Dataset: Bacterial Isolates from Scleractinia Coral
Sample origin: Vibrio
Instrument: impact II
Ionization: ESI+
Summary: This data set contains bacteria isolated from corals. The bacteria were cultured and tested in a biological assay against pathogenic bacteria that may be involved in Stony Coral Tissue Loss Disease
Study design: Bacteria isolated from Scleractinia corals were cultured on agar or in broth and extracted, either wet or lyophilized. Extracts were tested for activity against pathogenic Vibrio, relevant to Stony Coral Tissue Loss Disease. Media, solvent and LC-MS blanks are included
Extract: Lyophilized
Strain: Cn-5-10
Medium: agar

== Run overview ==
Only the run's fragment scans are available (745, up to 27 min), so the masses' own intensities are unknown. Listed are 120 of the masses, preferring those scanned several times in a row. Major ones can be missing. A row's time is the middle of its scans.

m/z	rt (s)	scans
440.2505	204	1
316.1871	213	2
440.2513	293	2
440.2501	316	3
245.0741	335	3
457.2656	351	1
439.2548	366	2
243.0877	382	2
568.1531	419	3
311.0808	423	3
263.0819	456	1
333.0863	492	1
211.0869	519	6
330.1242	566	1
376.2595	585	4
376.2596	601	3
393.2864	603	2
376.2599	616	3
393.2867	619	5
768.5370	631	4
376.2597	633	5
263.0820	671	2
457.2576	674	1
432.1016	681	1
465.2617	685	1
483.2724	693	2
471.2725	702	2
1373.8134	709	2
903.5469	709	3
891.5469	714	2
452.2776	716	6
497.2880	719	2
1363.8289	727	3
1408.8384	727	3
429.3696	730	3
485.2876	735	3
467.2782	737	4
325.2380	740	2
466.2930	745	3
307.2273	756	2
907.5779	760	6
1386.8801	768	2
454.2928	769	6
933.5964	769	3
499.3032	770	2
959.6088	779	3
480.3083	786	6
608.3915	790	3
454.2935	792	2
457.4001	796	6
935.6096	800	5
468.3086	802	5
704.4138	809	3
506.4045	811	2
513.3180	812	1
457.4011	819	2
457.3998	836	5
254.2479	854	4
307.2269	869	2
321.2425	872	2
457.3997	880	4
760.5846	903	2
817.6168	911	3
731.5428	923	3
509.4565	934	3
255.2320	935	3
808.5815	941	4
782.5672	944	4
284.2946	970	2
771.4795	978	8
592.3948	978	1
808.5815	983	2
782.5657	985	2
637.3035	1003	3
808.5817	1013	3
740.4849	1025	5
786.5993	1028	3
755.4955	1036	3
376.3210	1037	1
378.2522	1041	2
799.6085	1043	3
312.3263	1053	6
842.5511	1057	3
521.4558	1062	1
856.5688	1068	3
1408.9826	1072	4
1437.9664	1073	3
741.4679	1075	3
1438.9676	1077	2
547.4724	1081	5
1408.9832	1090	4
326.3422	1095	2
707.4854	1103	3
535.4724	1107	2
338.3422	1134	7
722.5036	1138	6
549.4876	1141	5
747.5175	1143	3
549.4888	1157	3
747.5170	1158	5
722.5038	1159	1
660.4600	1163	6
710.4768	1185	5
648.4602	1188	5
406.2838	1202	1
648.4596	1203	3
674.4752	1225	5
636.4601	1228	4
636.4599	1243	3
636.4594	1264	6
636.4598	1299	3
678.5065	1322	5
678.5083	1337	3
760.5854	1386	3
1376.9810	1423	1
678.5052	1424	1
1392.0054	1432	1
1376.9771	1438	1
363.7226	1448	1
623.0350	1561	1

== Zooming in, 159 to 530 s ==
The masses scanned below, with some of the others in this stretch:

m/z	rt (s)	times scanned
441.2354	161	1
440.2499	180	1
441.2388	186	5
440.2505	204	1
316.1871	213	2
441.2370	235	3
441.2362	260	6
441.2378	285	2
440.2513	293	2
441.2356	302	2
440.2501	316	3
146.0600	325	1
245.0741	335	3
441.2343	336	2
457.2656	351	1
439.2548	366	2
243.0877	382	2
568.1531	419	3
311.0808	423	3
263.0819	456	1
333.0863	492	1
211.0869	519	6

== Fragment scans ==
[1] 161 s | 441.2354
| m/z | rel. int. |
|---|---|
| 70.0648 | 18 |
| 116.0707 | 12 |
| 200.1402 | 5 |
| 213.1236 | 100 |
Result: Ion C20H33N4O7+, likely [M+H]+ of C20H32N4O7; structure open. Confidence 0.89. Likely class: Polypeptides.
Chance of each structure for C20H32N4O7 [M+H]+: CCC(C)C(NC(=O)C(N)CC(=O)O)C(=O)N1CCCC1C(=O)N1CCCC1C(=O)O (in silico) (0.04) | CC(C)CC(N)C(=O)NC(CC(=O)O)C(=O)N1CCCC1C(=O)N1CCCC1C(=O)O (in silico) (0.03) | CC(C)CC(NC(=O)C(N)CC(=O)O)C(=O)N1CCCC1C(=O)N1CCCC1C(=O)O (in silico) (0.03) | other (0.90)
Peaks: 70.0648: C4H8N+ | 116.0707: C5H10NO2+ | 200.1402: C9H18N3O2+ | 213.1236: C10H17N2O3+

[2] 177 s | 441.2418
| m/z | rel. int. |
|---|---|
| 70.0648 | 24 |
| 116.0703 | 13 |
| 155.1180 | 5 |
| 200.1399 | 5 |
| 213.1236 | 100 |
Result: Candidate ion formulas, none certain: C22H37N2O5S+, score 0.60. If right, neutral C22H36N2O5S, [M+H]+. If C22H37N2O5S+: fragments: 213.1236 C10H17N2O3+, 155.1180 C8H15N2O+, 116.0703 C5H10NO2+, 70.0648 C4H8N+.

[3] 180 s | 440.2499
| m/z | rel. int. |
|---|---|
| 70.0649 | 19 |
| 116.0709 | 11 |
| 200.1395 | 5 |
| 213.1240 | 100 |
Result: Ion C20H34N5O6+, likely [M+H]+ of C20H33N5O6; structure open. Confidence 0.99.
Peaks: 70.0649: C4H8N+ | 116.0709: C5H10NO2+ | 200.1395: C9H18N3O2+ | 213.1240: C10H17N2O3+

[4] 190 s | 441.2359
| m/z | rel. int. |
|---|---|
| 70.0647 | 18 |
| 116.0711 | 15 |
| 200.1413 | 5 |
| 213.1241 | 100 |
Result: Ion C20H33N4O7+, likely [M+H]+ of C20H32N4O7; structure open. Confidence 0.89. Likely class: Polypeptides.
Chance of each structure for C20H32N4O7 [M+H]+: CCC(C)C(NC(=O)C(N)CC(=O)O)C(=O)N1CCCC1C(=O)N1CCCC1C(=O)O (in silico) (0.04) | CC(C)CC(N)C(=O)NC(CC(=O)O)C(=O)N1CCCC1C(=O)N1CCCC1C(=O)O (in silico) (0.03) | CC(C)CC(NC(=O)C(N)CC(=O)O)C(=O)N1CCCC1C(=O)N1CCCC1C(=O)O (in silico) (0.03) | other (0.90)
Peaks: 70.0647: C4H8N+ | 116.0711: C5H10NO2+ | 213.1241: C10H17N2O3+

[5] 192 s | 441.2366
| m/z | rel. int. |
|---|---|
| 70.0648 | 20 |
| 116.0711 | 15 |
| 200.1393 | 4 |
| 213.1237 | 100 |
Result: Ion C20H33N4O7+, likely [M+H]+ of C20H32N4O7; structure open. Confidence 0.89. Likely class: Polypeptides.
Chance of each structure for C20H32N4O7 [M+H]+: CCC(C)C(NC(=O)C(N)CC(=O)O)C(=O)N1CCCC1C(=O)N1CCCC1C(=O)O (in silico) (0.04) | CC(C)CC(N)C(=O)NC(CC(=O)O)C(=O)N1CCCC1C(=O)N1CCCC1C(=O)O (in silico) (0.03) | CC(C)CC(NC(=O)C(N)CC(=O)O)C(=O)N1CCCC1C(=O)N1CCCC1C(=O)O (in silico) (0.03) | other (0.90)
Peaks: 70.0648: C4H8N+ | 116.0711: C5H10NO2+ | 200.1393: C9H18N3O2+ | 213.1237: C10H17N2O3+

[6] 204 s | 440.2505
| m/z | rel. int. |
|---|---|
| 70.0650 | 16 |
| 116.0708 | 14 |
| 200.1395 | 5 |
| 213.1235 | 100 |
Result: Ion C20H34N5O6+, likely [M+H]+ of C20H33N5O6; structure open. Confidence 0.99. Likely class: Polypeptides.
Peaks: 70.0650: C4H8N+ | 116.0708: C5H10NO2+ | 200.1395: C9H18N3O2+ | 213.1235: C10H17N2O3+

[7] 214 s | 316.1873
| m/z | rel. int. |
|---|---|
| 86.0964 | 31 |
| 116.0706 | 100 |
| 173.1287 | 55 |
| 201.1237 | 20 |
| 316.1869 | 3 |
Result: Ion C14H26N3O5+, likely [M+H]+ of C14H25N3O5; structure open. Confidence 1.00. Likely class: Carboxylic acids and derivatives.
Chance of each structure for C14H25N3O5 [M+H]+: Ser-Ile-Pro, CCC(C)C(NC(=O)C(N)CO)C(=O)N1CCCC1C(=O)O (0.22) | Ser-Leu-Pro, CC(C)CC(NC(=O)C(N)CO)C(=O)N1CCCC1C(=O)O (0.17) | other (0.61)
Peaks: 86.0964: C5H12N+ | 116.0706: C5H10NO2+ | 173.1287: C8H17N2O2+ | 201.1237: C9H17N2O3+ | 316.1869: C14H26N3O5+ precursor

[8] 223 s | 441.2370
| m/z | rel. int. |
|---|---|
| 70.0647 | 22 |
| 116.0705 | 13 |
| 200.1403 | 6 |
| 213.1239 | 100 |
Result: Ion C20H33N4O7+, likely [M+H]+ of C20H32N4O7; structure open. Confidence 0.89.
Chance of each structure for C20H32N4O7 [M+H]+: CCC(C)C(NC(=O)C(N)CC(=O)O)C(=O)N1CCCC1C(=O)N1CCCC1C(=O)O (in silico) (0.04) | CC(C)CC(N)C(=O)NC(CC(=O)O)C(=O)N1CCCC1C(=O)N1CCCC1C(=O)O (in silico) (0.03) | CC(C)CC(NC(=O)C(N)CC(=O)O)C(=O)N1CCCC1C(=O)N1CCCC1C(=O)O (in silico) (0.03) | other (0.90)
Peaks: 70.0647: C4H8N+ | 116.0705: C5H10NO2+ | 200.1403: C9H18N3O2+ | 213.1239: C10H17N2O3+

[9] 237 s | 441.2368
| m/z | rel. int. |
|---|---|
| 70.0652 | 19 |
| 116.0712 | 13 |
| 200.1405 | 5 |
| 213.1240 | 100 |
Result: Ion C20H33N4O7+, likely [M+H]+ of C20H32N4O7; structure open. Confidence 0.89. Likely class: Polypeptides.
Chance of each structure for C20H32N4O7 [M+H]+: CCC(C)C(NC(=O)C(N)CC(=O)O)C(=O)N1CCCC1C(=O)N1CCCC1C(=O)O (in silico) (0.04) | CC(C)CC(N)C(=O)NC(CC(=O)O)C(=O)N1CCCC1C(=O)N1CCCC1C(=O)O (in silico) (0.03) | CC(C)CC(NC(=O)C(N)CC(=O)O)C(=O)N1CCCC1C(=O)N1CCCC1C(=O)O (in silico) (0.03) | other (0.90)
Peaks: 70.0652: C4H8N+ | 116.0712: C5H10NO2+ | 213.1240: C10H17N2O3+

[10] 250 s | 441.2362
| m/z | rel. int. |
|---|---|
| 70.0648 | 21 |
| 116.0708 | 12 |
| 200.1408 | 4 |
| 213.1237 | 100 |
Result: Ion C20H33N4O7+, likely [M+H]+ of C20H32N4O7; structure open. Confidence 0.89.
Chance of each structure for C20H32N4O7 [M+H]+: CCC(C)C(NC(=O)C(N)CC(=O)O)C(=O)N1CCCC1C(=O)N1CCCC1C(=O)O (in silico) (0.04) | CC(C)CC(N)C(=O)NC(CC(=O)O)C(=O)N1CCCC1C(=O)N1CCCC1C(=O)O (in silico) (0.03) | CC(C)CC(NC(=O)C(N)CC(=O)O)C(=O)N1CCCC1C(=O)N1CCCC1C(=O)O (in silico) (0.03) | other (0.90)
Peaks: 70.0648: C4H8N+ | 116.0708: C5H10NO2+ | 213.1237: C10H17N2O3+

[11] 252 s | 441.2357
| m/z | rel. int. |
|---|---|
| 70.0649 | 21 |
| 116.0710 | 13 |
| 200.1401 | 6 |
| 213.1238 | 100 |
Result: Ion C20H33N4O7+, likely [M+H]+ of C20H32N4O7; structure open. Confidence 0.89.
Chance of each structure for C20H32N4O7 [M+H]+: CCC(C)C(NC(=O)C(N)CC(=O)O)C(=O)N1CCCC1C(=O)N1CCCC1C(=O)O (in silico) (0.04) | CC(C)CC(N)C(=O)NC(CC(=O)O)C(=O)N1CCCC1C(=O)N1CCCC1C(=O)O (in silico) (0.03) | CC(C)CC(NC(=O)C(N)CC(=O)O)C(=O)N1CCCC1C(=O)N1CCCC1C(=O)O (in silico) (0.03) | other (0.90)
Peaks: 70.0649: C4H8N+ | 116.0710: C5H10NO2+ | 200.1401: C9H18N3O2+ | 213.1238: C10H17N2O3+

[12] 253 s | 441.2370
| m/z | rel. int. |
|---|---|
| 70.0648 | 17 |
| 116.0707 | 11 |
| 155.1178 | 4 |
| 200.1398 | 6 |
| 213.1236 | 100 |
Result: Ion C20H33N4O7+, likely [M+H]+ of C20H32N4O7; structure open. Confidence 0.89. Likely class: Polypeptides.
Chance of each structure for C20H32N4O7 [M+H]+: CCC(C)C(NC(=O)C(N)CC(=O)O)C(=O)N1CCCC1C(=O)N1CCCC1C(=O)O (in silico) (0.04) | CC(C)CC(N)C(=O)NC(CC(=O)O)C(=O)N1CCCC1C(=O)N1CCCC1C(=O)O (in silico) (0.03) | CC(C)CC(NC(=O)C(N)CC(=O)O)C(=O)N1CCCC1C(=O)N1CCCC1C(=O)O (in silico) (0.03) | other (0.90)
Peaks: 70.0648: C4H8N+ | 116.0707: C5H10NO2+ | 200.1398: C9H18N3O2+ | 213.1236: C10H17N2O3+

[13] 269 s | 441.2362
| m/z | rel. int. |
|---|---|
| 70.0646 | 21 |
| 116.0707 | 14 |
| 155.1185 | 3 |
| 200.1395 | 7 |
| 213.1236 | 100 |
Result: Ion C20H33N4O7+, likely [M+H]+ of C20H32N4O7; structure open. Confidence 0.89. Likely class: Polypeptides.
Chance of each structure for C20H32N4O7 [M+H]+: CCC(C)C(NC(=O)C(N)CC(=O)O)C(=O)N1CCCC1C(=O)N1CCCC1C(=O)O (in silico) (0.04) | CC(C)CC(N)C(=O)NC(CC(=O)O)C(=O)N1CCCC1C(=O)N1CCCC1C(=O)O (in silico) (0.03) | CC(C)CC(NC(=O)C(N)CC(=O)O)C(=O)N1CCCC1C(=O)N1CCCC1C(=O)O (in silico) (0.03) | other (0.90)
Peaks: 70.0646: C4H8N+ | 116.0707: C5H10NO2+ | 200.1395: C9H18N3O2+ | 213.1236: C10H17N2O3+

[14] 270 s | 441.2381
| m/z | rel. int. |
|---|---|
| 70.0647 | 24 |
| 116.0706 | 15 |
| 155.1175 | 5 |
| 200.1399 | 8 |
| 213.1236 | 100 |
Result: Candidate ion formulas, none certain: C25H33N2O5+, score 0.71. If right, neutral C25H32N2O5, [M+H]+. If C25H33N2O5+: assigned ions: 213.1236 C10H17N2O3+, 155.1175 C8H15N2O+, 116.0706 C5H10NO2+, 70.0647 C4H8N+.

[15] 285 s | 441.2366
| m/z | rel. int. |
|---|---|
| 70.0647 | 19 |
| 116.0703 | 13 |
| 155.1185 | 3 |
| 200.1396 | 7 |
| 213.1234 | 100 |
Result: Ion C20H33N4O7+, likely [M+H]+ of C20H32N4O7; structure open. Confidence 0.89. Likely class: Polypeptides.
Chance of each structure for C20H32N4O7 [M+H]+: CCC(C)C(NC(=O)C(N)CC(=O)O)C(=O)N1CCCC1C(=O)N1CCCC1C(=O)O (in silico) (0.04) | CC(C)CC(N)C(=O)NC(CC(=O)O)C(=O)N1CCCC1C(=O)N1CCCC1C(=O)O (in silico) (0.03) | CC(C)CC(NC(=O)C(N)CC(=O)O)C(=O)N1CCCC1C(=O)N1CCCC1C(=O)O (in silico) (0.03) | other (0.90)
Peaks: 70.0647: C4H8N+ | 116.0703: C5H10NO2+ | 200.1396: C9H18N3O2+ | 213.1234: C10H17N2O3+

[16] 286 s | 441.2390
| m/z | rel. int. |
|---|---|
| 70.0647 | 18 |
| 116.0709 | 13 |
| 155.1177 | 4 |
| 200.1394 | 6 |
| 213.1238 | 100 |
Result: Low-mass fragments fit 116.0709 C5H10NO2+, 70.0647 C4H8N+. Often a marker: 70.0647 (proline immonium); isomers are possible.

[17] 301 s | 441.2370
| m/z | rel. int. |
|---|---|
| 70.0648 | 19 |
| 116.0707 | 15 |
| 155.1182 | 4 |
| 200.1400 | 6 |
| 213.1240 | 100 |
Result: Ion C20H33N4O7+, likely [M+H]+ of C20H32N4O7; structure open. Confidence 0.89. Likely class: Polypeptides.
Chance of each structure for C20H32N4O7 [M+H]+: CCC(C)C(NC(=O)C(N)CC(=O)O)C(=O)N1CCCC1C(=O)N1CCCC1C(=O)O (in silico) (0.04) | CC(C)CC(N)C(=O)NC(CC(=O)O)C(=O)N1CCCC1C(=O)N1CCCC1C(=O)O (in silico) (0.03) | CC(C)CC(NC(=O)C(N)CC(=O)O)C(=O)N1CCCC1C(=O)N1CCCC1C(=O)O (in silico) (0.03) | other (0.90)
Peaks: 70.0648: C4H8N+ | 116.0707: C5H10NO2+ | 155.1182: C8H15N2O+ | 200.1400: C9H18N3O2+ | 213.1240: C10H17N2O3+

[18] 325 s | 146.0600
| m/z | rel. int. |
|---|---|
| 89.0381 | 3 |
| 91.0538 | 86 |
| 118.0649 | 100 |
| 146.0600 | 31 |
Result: Composition C9H8NO+; not identified further. Confidence 1.00.
Peaks: 91.0538: C7H7+ | 118.0649: C8H8N+ | 146.0600: C9H8NO+ precursor

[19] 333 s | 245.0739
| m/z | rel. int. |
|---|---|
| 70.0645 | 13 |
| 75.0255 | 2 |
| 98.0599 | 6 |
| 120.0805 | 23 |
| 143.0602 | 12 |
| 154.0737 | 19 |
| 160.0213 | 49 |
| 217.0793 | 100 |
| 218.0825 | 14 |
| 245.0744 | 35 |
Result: Level 4: C13H12N2OS | [M+H]+.
Peaks: 70.0645: C4H8N+ | 98.0599: C5H8NO+ | 120.0805: C8H10N+ | 143.0602: C9H7N2+ | 160.0213: C9H6NS+ | 217.0793: C12H13N2S+ | 245.0744: C13H13N2OS+ precursor

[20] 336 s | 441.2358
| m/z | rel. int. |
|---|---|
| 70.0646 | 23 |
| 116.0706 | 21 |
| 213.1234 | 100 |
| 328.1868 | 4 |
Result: Ion C20H33N4O7+, likely [M+H]+ of C20H32N4O7; structure open. Confidence 0.89. Likely class: Polypeptides.
Chance of each structure for C20H32N4O7 [M+H]+: CCC(C)C(NC(=O)C(N)CC(=O)O)C(=O)N1CCCC1C(=O)N1CCCC1C(=O)O (in silico) (0.04) | CC(C)CC(N)C(=O)NC(CC(=O)O)C(=O)N1CCCC1C(=O)N1CCCC1C(=O)O (in silico) (0.03) | CC(C)CC(NC(=O)C(N)CC(=O)O)C(=O)N1CCCC1C(=O)N1CCCC1C(=O)O (in silico) (0.03) | other (0.90)
Peaks: 70.0646: C4H8N+ | 116.0706: C5H10NO2+ | 213.1234: C10H17N2O3+ | 328.1868: C15H26N3O5+

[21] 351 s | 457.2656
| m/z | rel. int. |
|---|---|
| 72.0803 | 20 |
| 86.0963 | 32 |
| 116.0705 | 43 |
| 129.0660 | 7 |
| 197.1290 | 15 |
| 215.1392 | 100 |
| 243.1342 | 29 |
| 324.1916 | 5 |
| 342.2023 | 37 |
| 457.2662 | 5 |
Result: Ion C21H37N4O7+, likely [M+H]+ of C21H36N4O7; structure open. Confidence 0.91. Likely class: Carboxylic acids and derivatives.
Chance of each structure for C21H36N4O7 [M+H]+: CCC(C)C(NC(=O)C(N)CCC(=O)O)C(=O)NC(C(=O)N1CCCC1C(=O)O)C(C)C (in silico) (0.08) | CC(C)CC(NC(=O)C(N)CCC(=O)O)C(=O)NC(C(=O)N1CCCC1C(=O)O)C(C)C (in silico) (0.06) | other (0.86)
Peaks: 72.0803: C4H10N+ | 86.0963: C5H12N+ | 116.0705: C5H10NO2+ | 129.0660: C5H9N2O2+ | 197.1290: C10H17N2O2+ | 215.1392: C10H19N2O3+ | 243.1342: C11H19N2O4+ | 324.1916: C16H26N3O4+ | 342.2023: C16H28N3O5+ | 457.2662: C21H37N4O7+ precursor

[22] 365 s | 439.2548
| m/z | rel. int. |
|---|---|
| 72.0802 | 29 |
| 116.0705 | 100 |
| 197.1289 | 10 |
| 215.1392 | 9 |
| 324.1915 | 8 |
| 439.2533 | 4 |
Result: Ion C21H35N4O6+, likely [M+H]+ of C21H34N4O6; structure open. Confidence 0.82.
Peaks: 72.0802: C4H10N+ | 116.0705: C5H10NO2+ | 197.1289: C10H17N2O2+ | 215.1392: C10H19N2O3+ | 324.1915: C16H26N3O4+ | 439.2533: C21H35N4O6+ precursor

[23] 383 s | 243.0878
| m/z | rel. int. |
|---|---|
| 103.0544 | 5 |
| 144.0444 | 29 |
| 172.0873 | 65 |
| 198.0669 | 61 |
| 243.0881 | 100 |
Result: Tentatively lumichrome, Cc1cc2nc3[nH]c(=O)[nH]c(=O)c3nc2cc1C (C12H10N4O2, [M+H]+). Confidence 0.58. Likely class: Pteridines and derivatives.
Chance of each structure for C12H10N4O2 [M+H]+: lumichrome, Cc1cc2nc3[nH]c(=O)[nH]c(=O)c3nc2cc1C (0.58) | 6,7-dimethyl-1H-benzo[g]pteridine-2,4-dione, Cc1ccc2nc3[nH]c(=O)[nH]c(=O)c3nc2c1C (0.11) | 6,8-dimethyl-1H-benzo[g]pteridine-2,4-dione, Cc1cc(C)c2nc3c(=O)[nH]c(=O)[nH]c3nc2c1 (0.07) | other (0.24)
Peaks: 103.0544: C8H7+ | 144.0444: C9H6NO+ | 172.0873: C10H10N3+ | 198.0669: C11H8N3O+ | 243.0881: C12H11N4O2+ precursor

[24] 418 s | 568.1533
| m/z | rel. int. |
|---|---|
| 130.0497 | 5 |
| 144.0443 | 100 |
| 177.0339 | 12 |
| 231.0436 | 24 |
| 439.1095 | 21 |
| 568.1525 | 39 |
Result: Precursor loses C5H7NO3 to 439.1095. Low-mass fragments fit 130.0497 C5H8NO3+. Candidate ion formulas, none certain: C21H30NO17+, score 0.29.

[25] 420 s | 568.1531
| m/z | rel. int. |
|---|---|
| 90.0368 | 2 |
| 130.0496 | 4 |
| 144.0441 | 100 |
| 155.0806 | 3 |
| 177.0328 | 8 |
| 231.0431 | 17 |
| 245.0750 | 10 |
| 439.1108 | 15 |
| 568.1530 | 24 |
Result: Precursor loses C5H7NO3 to 439.1108.

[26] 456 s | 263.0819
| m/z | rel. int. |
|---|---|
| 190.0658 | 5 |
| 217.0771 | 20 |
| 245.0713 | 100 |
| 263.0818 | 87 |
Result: Ion C16H11N2O2+, likely [M+H]+ of C16H10N2O2; structure open. Confidence 0.90.
Chance of each structure for C16H10N2O2 [M+H]+: 5,12-dihydroquinolino[4,3-b]quinoline-6,7-dione, O=c1[nH]c2ccccc2c2[nH]c3ccccc3c(=O)c12 (0.10) | 5,8-dihydroquinolino[3,4-c]quinoline-6,7-dione, O=c1[nH]c2ccccc2c2c1c(=O)[nH]c1ccccc12 (0.08) | 6H-indolo[2,3-b]quinoline-4-carboxylic acid, O=C(O)c1cccc2cc3c(nc12)[nH]c1ccccc13 (0.05) | other (0.77)
Peaks: 190.0658: C14H8N+ | 217.0771: C15H9N2+ | 245.0713: C16H9N2O+ | 263.0818: C16H11N2O2+ precursor

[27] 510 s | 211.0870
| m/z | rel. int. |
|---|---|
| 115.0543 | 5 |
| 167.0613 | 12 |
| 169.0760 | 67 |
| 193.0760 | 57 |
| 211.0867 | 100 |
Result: Likely 1-acetyl beta carboline, CC(=O)c1nccc2c1[nH]c1ccccc12 (C13H10N2O, [M+H]+). Confidence 0.74.
Chance of each structure for C13H10N2O [M+H]+: 1-acetyl beta carboline, CC(=O)c1nccc2c1[nH]c1ccccc12 (0.74) | 1-(3H-benzo[e]benzimidazol-2-yl)ethanone, CC(=O)c1nc2c(ccc3ccccc32)[nH]1 (0.05) | other (0.21)
Peaks: 115.0543: C9H7+ | 167.0613: C11H7N2+ | 169.0760: C11H9N2+ | 193.0760: C13H9N2+ | 211.0867: C13H11N2O+ precursor

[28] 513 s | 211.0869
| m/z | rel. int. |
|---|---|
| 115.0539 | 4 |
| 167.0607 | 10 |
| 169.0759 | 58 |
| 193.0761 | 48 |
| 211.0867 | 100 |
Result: Likely 1-acetyl beta carboline, CC(=O)c1nccc2c1[nH]c1ccccc12 (C13H10N2O, [M+H]+). Confidence 0.74.
Chance of each structure for C13H10N2O [M+H]+: 1-acetyl beta carboline, CC(=O)c1nccc2c1[nH]c1ccccc12 (0.74) | 1-(3H-benzo[e]benzimidazol-2-yl)ethanone, CC(=O)c1nc2c(ccc3ccccc32)[nH]1 (0.05) | other (0.21)
Peaks: 115.0539: C9H7+ | 167.0607: C11H7N2+ | 169.0759: C11H9N2+ | 193.0761: C13H9N2+ | 211.0867: C13H11N2O+ precursor

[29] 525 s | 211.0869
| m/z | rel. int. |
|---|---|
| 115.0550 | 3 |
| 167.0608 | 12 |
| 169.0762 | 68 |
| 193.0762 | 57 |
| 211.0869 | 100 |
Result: Likely 1-acetyl beta carboline, CC(=O)c1nccc2c1[nH]c1ccccc12 (C13H10N2O, [M+H]+). Confidence 0.74.
Chance of each structure for C13H10N2O [M+H]+: 1-acetyl beta carboline, CC(=O)c1nccc2c1[nH]c1ccccc12 (0.74) | 1-(3H-benzo[e]benzimidazol-2-yl)ethanone, CC(=O)c1nc2c(ccc3ccccc32)[nH]1 (0.05) | other (0.21)
Peaks: 115.0550: C9H7+ | 167.0608: C11H7N2+ | 169.0762: C11H9N2+ | 193.0762: C13H9N2+ | 211.0869: C13H11N2O+ precursor

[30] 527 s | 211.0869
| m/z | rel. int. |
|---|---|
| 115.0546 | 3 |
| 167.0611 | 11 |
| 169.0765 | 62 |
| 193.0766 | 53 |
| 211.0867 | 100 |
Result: Likely 1-acetyl beta carboline, CC(=O)c1nccc2c1[nH]c1ccccc12 (C13H10N2O, [M+H]+). Confidence 0.74.
Chance of each structure for C13H10N2O [M+H]+: 1-acetyl beta carboline, CC(=O)c1nccc2c1[nH]c1ccccc12 (0.74) | 1-(3H-benzo[e]benzimidazol-2-yl)ethanone, CC(=O)c1nc2c(ccc3ccccc32)[nH]1 (0.05) | other (0.21)
Peaks: 115.0546: C9H7+ | 167.0611: C11H7N2+ | 169.0765: C11H9N2+ | 193.0766: C13H9N2+ | 211.0867: C13H11N2O+ precursor

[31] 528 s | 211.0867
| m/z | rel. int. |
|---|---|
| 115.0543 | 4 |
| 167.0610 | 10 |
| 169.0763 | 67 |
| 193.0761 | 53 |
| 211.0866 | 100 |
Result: Likely 1-acetyl beta carboline, CC(=O)c1nccc2c1[nH]c1ccccc12 (C13H10N2O, [M+H]+). Confidence 0.74.
Chance of each structure for C13H10N2O [M+H]+: 1-acetyl beta carboline, CC(=O)c1nccc2c1[nH]c1ccccc12 (0.74) | 1-(3H-benzo[e]benzimidazol-2-yl)ethanone, CC(=O)c1nc2c(ccc3ccccc32)[nH]1 (0.05) | other (0.21)
Peaks: 115.0543: C9H7+ | 167.0610: C11H7N2+ | 169.0763: C11H9N2+ | 193.0761: C13H9N2+ | 211.0866: C13H11N2O+ precursor

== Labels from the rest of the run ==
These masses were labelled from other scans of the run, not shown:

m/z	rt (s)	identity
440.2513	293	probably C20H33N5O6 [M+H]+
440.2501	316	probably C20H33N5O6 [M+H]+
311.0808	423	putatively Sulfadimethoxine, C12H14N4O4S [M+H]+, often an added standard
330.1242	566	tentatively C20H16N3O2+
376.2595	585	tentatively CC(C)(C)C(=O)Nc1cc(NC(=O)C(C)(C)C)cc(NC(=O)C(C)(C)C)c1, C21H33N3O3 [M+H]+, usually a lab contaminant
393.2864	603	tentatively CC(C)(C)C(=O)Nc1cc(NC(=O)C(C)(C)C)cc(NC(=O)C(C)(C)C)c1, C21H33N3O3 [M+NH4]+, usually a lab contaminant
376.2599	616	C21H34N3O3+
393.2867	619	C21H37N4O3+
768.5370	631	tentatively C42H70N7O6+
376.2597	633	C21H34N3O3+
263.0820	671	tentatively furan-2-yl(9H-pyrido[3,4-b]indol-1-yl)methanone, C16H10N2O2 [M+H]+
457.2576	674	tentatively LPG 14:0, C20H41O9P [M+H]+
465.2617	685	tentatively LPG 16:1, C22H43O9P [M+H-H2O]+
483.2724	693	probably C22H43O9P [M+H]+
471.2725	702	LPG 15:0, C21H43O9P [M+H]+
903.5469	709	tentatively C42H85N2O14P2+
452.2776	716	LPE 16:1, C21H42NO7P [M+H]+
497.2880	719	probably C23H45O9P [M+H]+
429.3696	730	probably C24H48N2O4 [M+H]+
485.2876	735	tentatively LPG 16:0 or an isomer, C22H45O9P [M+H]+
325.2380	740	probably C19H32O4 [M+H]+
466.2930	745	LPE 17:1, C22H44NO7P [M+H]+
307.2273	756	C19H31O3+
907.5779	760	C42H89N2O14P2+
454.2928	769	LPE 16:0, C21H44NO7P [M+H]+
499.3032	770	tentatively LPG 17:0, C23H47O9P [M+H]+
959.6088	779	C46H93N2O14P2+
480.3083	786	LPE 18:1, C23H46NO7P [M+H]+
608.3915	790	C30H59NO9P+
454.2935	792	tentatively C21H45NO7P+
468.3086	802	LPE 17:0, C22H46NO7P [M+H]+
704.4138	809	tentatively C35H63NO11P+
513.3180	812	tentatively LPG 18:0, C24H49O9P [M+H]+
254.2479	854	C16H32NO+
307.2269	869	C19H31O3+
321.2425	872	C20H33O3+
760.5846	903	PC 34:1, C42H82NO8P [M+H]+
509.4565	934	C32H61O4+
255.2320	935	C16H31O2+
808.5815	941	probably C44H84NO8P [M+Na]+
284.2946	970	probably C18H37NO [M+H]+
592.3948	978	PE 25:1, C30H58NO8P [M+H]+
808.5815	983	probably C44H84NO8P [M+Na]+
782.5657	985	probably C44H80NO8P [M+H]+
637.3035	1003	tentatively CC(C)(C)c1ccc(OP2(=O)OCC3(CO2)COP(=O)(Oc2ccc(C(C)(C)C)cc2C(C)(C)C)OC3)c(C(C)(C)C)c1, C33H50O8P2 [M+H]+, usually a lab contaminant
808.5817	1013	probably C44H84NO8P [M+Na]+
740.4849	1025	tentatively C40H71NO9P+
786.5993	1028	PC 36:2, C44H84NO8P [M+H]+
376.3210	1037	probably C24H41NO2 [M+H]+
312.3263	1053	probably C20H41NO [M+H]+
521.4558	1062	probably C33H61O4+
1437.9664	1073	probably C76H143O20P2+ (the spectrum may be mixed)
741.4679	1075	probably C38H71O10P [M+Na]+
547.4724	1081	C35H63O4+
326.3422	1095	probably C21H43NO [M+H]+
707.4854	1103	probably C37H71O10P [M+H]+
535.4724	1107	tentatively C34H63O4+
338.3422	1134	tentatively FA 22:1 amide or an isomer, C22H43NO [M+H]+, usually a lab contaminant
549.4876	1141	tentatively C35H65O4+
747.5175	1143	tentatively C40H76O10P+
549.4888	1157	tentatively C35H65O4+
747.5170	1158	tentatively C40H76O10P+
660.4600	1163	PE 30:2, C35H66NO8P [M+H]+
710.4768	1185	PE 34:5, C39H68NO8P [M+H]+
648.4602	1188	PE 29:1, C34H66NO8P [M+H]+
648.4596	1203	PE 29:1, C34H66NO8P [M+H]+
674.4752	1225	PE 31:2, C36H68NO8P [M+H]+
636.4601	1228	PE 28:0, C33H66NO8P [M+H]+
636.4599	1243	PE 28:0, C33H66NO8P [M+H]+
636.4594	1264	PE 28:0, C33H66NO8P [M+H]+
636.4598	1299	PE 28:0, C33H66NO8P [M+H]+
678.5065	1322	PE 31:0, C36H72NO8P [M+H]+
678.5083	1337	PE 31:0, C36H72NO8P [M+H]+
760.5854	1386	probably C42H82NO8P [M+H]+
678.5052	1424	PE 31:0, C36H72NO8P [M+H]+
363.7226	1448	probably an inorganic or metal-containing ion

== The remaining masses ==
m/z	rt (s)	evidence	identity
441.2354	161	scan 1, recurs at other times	probably C20H32N4O7 [M+H]+ (perhaps background, or a peak's tail)
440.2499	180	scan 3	probably C20H33N5O6 [M+H]+
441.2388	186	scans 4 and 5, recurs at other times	probably C20H32N4O7 [M+H]+ (perhaps background, or a peak's tail)
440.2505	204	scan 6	probably C20H33N5O6 [M+H]+
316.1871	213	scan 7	probably C14H25N3O5 [M+H]+
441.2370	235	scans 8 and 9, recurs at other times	probably C20H32N4O7 [M+H]+ (perhaps background, or a peak's tail)
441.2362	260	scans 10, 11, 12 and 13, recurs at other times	probably C20H32N4O7 [M+H]+ (perhaps background, or a peak's tail)
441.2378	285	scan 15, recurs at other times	probably C20H32N4O7 [M+H]+ (perhaps background, or a peak's tail)
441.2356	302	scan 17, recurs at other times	probably C20H32N4O7 [M+H]+ (perhaps background, or a peak's tail)
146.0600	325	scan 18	C9H8NO+
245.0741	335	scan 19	probably C13H12N2OS [M+H]+
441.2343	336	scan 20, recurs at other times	probably C20H32N4O7 [M+H]+ (perhaps background, or a peak's tail)
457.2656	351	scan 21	probably C21H36N4O7 [M+H]+
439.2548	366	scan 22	probably C21H34N4O6 [M+H]+
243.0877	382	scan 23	tentatively lumichrome, C12H10N4O2 [M+H]+
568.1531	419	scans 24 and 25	unknown
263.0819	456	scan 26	probably C16H10N2O2 [M+H]+
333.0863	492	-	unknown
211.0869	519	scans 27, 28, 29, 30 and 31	likely 1-acetyl beta carboline, C13H10N2O [M+H]+
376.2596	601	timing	probably [M+H]+ of the molecule that gives 393.2864 (C21H33N3O3), usually a lab contaminant
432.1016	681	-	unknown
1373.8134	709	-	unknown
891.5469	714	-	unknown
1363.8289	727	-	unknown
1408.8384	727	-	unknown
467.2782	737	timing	probably [M+H-H2O]+ of the molecule that gives 485.2876 (tentatively LPG 16:0 or an isomer)
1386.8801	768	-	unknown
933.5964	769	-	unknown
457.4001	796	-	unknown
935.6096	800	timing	probably [2M+H]+ of the molecule that gives 468.3086 (LPE 17:0)
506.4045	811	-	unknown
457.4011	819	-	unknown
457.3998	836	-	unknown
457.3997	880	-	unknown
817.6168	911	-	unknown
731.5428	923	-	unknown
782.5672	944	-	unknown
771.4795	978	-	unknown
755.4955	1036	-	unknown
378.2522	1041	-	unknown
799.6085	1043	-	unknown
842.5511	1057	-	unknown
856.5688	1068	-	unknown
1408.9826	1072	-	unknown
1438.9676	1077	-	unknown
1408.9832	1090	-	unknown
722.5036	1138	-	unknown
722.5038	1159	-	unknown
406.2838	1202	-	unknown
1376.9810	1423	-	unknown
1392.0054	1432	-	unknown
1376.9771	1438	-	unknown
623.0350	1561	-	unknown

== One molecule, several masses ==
- At 603 s, 2 masses probably come from one molecule, tentatively CC(C)(C)C(=O)Nc1cc(NC(=O)C(C)(C)C)cc(NC(=O)C(C)(C)C)c1 (C21H33N3O3), usually a lab contaminant: 393.2864 [M+NH4]+ and 376.2596 [M+H]+.
- At 735 s, 2 masses probably come from one molecule, tentatively LPG 16:0 or an isomer (C22H45O9P): 485.2876 [M+H]+ and 467.2782 [M+H-H2O]+.
- At 802 s, 2 masses probably come from one molecule, LPE 17:0 (C22H46NO7P): 468.3086 [M+H]+ and 935.6096 [2M+H]+.